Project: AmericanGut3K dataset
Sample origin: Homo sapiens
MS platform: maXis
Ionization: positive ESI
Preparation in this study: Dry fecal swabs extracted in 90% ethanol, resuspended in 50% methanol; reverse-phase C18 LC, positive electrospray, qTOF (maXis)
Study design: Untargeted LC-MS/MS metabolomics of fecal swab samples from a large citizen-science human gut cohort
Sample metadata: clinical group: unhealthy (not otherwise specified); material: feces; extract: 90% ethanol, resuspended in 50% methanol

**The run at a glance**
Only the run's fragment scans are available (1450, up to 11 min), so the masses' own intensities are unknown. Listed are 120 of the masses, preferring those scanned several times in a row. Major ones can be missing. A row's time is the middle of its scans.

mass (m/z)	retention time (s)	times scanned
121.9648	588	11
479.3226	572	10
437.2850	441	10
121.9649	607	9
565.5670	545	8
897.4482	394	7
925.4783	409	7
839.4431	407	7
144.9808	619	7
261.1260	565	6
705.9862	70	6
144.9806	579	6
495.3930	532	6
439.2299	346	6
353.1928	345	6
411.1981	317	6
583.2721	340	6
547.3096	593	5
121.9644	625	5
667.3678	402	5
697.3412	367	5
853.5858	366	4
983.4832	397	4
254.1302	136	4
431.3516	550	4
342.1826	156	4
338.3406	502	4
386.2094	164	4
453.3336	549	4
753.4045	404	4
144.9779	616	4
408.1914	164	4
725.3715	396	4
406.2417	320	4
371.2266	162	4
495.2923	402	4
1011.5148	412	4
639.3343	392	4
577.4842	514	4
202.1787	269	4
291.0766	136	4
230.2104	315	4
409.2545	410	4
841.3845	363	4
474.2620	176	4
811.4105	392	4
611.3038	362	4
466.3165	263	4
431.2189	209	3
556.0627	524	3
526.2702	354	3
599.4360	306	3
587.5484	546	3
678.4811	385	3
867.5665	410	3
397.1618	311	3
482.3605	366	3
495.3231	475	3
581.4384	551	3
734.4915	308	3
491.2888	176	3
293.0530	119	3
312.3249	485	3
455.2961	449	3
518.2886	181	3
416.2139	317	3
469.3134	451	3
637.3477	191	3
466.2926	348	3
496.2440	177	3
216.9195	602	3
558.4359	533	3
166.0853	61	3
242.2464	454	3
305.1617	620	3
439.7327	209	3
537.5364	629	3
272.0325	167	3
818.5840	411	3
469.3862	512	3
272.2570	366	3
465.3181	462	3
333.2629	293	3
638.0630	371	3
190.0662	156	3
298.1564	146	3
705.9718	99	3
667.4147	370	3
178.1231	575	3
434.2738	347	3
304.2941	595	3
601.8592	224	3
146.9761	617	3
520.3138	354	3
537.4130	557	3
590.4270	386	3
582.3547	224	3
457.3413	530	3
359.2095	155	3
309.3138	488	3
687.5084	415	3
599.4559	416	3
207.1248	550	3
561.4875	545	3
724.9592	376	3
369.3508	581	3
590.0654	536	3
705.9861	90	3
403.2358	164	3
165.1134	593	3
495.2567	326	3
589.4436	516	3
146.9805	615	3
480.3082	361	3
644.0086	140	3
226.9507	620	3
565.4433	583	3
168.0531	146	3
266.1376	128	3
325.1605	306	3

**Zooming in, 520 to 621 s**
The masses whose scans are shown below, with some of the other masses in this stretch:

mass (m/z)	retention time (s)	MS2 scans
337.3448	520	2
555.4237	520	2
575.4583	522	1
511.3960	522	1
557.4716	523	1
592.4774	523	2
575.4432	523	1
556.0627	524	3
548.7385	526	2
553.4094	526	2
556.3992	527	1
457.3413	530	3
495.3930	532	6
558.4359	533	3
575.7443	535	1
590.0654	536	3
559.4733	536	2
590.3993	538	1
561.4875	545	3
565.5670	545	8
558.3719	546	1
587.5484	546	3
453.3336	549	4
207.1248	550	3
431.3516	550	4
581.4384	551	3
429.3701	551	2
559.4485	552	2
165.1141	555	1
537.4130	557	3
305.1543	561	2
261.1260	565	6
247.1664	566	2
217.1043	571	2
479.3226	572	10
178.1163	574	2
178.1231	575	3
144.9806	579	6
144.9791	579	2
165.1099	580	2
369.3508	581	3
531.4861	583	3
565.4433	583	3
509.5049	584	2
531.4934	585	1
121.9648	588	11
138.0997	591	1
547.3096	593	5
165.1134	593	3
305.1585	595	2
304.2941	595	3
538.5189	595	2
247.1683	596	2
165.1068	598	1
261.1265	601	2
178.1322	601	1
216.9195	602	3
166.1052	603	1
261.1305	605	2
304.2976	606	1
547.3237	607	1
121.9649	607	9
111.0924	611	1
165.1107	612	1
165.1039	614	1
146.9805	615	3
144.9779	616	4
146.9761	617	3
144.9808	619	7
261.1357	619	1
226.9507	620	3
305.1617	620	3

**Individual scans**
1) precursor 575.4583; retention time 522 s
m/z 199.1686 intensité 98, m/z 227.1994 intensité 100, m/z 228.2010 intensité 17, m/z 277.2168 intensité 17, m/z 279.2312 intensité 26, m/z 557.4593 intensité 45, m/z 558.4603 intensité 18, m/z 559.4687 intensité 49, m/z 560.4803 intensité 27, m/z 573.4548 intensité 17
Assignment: Unknown.

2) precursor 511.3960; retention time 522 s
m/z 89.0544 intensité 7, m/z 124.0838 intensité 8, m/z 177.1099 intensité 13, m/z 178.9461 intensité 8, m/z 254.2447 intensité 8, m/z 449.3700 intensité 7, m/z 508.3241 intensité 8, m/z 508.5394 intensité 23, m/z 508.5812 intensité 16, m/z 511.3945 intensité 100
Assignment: Tentative composition C28H56NaO6+. A better scan would help confirm this.

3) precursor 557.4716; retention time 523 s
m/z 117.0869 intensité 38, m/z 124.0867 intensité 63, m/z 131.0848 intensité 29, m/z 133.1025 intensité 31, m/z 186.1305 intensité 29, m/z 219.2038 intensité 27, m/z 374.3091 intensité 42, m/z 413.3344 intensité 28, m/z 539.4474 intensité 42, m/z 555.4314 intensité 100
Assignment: Fragments with one fitting formula: 131.0848 C10H11+.

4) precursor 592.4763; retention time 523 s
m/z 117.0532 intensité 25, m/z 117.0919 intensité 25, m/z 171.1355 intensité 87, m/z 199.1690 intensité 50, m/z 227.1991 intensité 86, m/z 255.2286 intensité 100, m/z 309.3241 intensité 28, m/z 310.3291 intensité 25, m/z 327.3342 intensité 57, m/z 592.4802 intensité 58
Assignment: Tentative composition C32H66NO8+. A better scan would help confirm this.

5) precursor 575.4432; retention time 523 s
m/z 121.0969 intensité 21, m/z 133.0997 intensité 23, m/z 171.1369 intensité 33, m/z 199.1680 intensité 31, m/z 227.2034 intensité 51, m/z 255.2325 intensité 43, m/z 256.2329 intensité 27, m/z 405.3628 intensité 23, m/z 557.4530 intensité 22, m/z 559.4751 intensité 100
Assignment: Fragments with one fitting formula: 121.0969 C4H13N2O2+.

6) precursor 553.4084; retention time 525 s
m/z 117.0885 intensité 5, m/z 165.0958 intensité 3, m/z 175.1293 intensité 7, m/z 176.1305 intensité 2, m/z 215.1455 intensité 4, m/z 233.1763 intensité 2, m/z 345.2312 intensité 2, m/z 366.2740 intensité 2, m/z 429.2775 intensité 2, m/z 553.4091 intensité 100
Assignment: Tentative composition C30H58NaO7+. Another ion of the same compound would help confirm this.

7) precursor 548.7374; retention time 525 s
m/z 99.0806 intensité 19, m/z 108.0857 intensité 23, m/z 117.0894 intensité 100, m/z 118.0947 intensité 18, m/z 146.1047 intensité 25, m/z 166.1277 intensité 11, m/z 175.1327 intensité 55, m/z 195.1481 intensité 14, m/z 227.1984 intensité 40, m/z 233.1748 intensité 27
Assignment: Fragments with one fitting formula: 99.0806 C6H11O+.

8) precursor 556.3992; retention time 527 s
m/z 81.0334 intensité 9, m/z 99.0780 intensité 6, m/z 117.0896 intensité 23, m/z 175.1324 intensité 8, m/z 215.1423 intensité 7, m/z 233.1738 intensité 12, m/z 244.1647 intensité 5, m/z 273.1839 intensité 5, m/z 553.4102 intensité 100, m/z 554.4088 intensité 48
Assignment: Tentative composition C34H54NO5+. A better scan would help confirm this. Some main peaks are unassigned, so the spectrum may be mixed.

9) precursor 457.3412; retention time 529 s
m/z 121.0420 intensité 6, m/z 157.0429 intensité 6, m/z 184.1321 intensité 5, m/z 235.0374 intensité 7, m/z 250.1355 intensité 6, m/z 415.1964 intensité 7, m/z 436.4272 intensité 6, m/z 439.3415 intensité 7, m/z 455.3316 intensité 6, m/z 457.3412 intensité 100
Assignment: Tentative composition C28H45N2O3+. A better scan would help confirm this.

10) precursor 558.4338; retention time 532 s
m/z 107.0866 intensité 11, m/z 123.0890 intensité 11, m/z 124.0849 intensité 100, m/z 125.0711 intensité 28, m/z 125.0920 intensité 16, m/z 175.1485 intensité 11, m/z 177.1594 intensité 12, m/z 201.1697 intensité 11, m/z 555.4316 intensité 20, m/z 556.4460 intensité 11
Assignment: Fragments with one fitting formula: 125.0711 C6H9N2O+.

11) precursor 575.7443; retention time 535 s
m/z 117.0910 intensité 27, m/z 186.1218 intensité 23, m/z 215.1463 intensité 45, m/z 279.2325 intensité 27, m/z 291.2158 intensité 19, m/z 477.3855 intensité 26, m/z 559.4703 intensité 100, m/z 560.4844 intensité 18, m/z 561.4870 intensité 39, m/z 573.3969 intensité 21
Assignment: Fragments with one fitting formula: 117.0910 C6H13O2+.

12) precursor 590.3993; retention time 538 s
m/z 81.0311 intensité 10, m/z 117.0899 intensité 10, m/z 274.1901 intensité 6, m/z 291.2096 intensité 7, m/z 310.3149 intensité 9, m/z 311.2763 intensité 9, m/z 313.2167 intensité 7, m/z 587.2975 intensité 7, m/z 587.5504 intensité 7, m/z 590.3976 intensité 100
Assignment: Tentative composition C32H57NNaO7+. Another ion of the same compound would help confirm this.

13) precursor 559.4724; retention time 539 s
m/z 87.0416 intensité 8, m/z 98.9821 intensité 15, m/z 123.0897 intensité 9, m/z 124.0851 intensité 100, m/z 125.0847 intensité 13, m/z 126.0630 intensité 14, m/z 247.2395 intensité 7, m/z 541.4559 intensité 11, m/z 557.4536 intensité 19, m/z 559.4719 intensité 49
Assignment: Tentative composition C36H63O4+. A better scan would help confirm this. Some main peaks are unassigned, so the spectrum may be mixed.

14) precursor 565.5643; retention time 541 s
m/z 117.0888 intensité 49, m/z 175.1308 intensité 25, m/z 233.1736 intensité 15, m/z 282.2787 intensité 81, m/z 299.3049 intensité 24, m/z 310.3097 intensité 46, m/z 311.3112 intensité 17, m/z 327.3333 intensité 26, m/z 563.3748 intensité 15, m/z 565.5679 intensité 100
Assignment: Tentative composition C36H73N2O2+. A better scan would help confirm this.

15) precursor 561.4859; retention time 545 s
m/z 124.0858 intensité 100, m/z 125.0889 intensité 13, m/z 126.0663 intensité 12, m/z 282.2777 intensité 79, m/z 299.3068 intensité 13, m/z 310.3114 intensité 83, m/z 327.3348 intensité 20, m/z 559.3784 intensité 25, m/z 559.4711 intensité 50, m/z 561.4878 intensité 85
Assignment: Tentative composition C36H65O4+. A better scan would help confirm this. Some main peaks are unassigned, so the spectrum may be mixed.

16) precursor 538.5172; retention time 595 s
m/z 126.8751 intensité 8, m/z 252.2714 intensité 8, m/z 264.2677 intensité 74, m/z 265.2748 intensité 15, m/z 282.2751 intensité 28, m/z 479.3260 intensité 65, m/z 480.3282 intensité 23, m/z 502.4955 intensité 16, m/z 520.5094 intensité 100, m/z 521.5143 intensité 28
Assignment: Ion C34H68NO3+, likely [M+H]+ of C34H67NO3; structure open. Class: Sphingolipids.
Peaks: 264.2677 C18H34N+; 502.4955 C34H64NO+ (loss of 2 H2O); 520.5094 C34H66NO2+ (loss of H2O)

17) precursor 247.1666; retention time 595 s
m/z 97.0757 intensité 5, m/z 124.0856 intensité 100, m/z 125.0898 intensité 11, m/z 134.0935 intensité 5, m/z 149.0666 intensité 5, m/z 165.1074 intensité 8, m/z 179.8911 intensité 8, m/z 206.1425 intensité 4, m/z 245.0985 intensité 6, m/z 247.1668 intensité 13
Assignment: The ion is C12H19N6+. A better scan would help confirm this.
Peaks: 97.0757 C5H9N2+; 124.0856 C6H10N3+; 247.1668 precursor

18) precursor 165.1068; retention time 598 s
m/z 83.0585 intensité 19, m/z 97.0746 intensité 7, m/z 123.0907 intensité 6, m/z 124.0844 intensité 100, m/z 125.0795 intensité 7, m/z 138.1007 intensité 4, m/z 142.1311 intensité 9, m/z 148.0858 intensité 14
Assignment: Unassigned.

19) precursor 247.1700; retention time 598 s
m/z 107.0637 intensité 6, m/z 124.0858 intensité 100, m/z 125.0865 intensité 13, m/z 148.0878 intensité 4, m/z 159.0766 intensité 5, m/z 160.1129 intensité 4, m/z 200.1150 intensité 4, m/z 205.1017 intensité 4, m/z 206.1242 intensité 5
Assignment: Tentative composition C16H23O2+. A better scan would help confirm this. Some main peaks are unassigned, so the spectrum may be mixed.

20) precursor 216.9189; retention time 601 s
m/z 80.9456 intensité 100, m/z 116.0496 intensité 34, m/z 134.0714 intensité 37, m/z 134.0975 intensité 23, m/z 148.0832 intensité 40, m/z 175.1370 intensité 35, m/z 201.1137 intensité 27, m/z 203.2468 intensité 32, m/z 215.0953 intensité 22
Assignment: Reads as inorganic or metal-containing ion. A better scan would help confirm this.

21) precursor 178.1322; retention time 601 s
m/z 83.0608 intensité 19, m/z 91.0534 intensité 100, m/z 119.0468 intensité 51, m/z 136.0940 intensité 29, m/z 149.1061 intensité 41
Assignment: Fragments with one fitting formula: 91.0534 C7H7+, 83.0608 C4H7N2+.

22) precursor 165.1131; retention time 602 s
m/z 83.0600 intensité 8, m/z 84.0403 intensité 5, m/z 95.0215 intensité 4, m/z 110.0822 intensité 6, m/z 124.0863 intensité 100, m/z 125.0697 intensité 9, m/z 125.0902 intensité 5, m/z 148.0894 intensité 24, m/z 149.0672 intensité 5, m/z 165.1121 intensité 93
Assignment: Tentative composition C8H13N4+. A better scan would help confirm this.
Peaks: 83.0600 C4H7N2+ (loss of C4H6N2); 124.0863 C6H10N3+ (loss of C2H3N); 165.1121 precursor

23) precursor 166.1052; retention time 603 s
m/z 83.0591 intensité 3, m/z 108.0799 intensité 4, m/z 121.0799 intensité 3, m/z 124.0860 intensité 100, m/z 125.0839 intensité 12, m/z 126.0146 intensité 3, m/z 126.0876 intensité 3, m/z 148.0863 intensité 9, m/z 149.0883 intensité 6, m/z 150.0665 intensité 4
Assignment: Not annotated.

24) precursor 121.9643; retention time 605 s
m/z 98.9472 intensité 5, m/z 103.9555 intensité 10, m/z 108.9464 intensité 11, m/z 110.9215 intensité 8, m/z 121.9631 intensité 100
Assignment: Reads as inorganic or metal-containing ion. A better scan would help confirm this.

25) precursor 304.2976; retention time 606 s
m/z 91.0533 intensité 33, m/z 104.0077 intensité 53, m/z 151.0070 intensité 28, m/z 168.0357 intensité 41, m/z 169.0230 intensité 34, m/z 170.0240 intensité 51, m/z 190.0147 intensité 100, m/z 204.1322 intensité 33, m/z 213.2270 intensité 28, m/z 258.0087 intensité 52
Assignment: Fragments with one fitting formula: 91.0533 C7H7+.

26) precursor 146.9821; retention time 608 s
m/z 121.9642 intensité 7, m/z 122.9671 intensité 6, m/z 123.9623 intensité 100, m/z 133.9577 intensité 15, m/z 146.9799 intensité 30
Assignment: Reads as inorganic or metal-containing ion.

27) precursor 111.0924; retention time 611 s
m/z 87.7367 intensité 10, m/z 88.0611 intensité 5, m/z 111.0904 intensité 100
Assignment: Tentative composition C6H11N2+. A better scan would help confirm this.

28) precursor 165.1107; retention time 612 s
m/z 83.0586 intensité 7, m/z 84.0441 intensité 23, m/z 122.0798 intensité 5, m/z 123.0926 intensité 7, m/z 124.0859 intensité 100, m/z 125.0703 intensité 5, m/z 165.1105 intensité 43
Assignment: Fragments with one fitting formula: 124.0859 C6H10N3+.

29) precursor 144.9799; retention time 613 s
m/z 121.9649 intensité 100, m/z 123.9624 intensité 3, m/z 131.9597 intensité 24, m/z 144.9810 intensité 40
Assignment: Reads as inorganic or metal-containing ion.

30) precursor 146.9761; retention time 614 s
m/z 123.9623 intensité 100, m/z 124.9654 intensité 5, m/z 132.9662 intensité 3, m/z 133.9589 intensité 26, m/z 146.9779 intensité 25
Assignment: Reads as inorganic or metal-containing ion.

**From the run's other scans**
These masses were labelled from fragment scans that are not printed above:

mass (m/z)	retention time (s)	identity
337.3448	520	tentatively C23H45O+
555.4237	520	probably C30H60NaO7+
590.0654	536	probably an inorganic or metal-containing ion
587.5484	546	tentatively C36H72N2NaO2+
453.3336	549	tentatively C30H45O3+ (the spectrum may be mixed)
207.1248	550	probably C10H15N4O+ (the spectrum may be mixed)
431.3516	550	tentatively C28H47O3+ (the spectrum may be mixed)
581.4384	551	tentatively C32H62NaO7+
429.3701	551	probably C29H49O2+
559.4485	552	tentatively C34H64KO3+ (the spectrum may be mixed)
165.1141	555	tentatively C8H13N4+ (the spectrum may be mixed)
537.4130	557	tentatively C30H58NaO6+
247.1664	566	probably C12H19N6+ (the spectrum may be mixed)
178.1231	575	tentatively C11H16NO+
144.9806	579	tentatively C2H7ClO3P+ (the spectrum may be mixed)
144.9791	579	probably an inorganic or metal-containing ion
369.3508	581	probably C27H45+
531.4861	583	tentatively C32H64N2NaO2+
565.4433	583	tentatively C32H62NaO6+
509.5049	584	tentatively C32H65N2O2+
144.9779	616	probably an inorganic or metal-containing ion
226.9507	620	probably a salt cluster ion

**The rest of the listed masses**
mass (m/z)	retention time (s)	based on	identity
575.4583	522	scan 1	unknown
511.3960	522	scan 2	tentatively C28H56NaO6+
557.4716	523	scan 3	unknown
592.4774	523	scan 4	tentatively C32H66NO8+
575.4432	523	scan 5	unknown
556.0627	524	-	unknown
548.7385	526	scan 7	unknown
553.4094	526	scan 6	tentatively C30H58NaO7+
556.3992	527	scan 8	tentatively C34H54NO5+ (the spectrum may be mixed)
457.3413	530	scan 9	tentatively C28H45N2O3+
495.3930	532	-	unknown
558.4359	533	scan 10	unknown
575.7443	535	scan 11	unknown
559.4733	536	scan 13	tentatively C36H63O4+ (the spectrum may be mixed)
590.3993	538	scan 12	tentatively C32H57NNaO7+
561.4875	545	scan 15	tentatively C36H65O4+ (the spectrum may be mixed)
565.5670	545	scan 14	tentatively C36H73N2O2+
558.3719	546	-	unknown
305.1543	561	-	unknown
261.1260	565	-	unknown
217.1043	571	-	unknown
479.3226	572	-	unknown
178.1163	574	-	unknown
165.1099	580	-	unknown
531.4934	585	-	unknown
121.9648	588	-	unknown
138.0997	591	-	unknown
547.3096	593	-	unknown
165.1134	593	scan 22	tentatively C8H13N4+
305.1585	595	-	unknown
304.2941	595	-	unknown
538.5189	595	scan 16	probably C34H67NO3 [M+H]+
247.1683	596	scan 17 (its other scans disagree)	probably C12H19N6+
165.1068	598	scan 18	unknown
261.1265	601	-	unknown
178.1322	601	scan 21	unknown
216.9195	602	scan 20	probably an inorganic or metal-containing ion
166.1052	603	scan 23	unknown
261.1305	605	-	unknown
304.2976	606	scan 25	unknown
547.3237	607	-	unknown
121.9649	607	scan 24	probably an inorganic or metal-containing ion
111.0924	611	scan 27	tentatively C6H11N2+
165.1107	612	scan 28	unknown
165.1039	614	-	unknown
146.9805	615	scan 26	probably an inorganic or metal-containing ion
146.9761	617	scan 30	probably an inorganic or metal-containing ion
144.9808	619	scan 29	probably an inorganic or metal-containing ion
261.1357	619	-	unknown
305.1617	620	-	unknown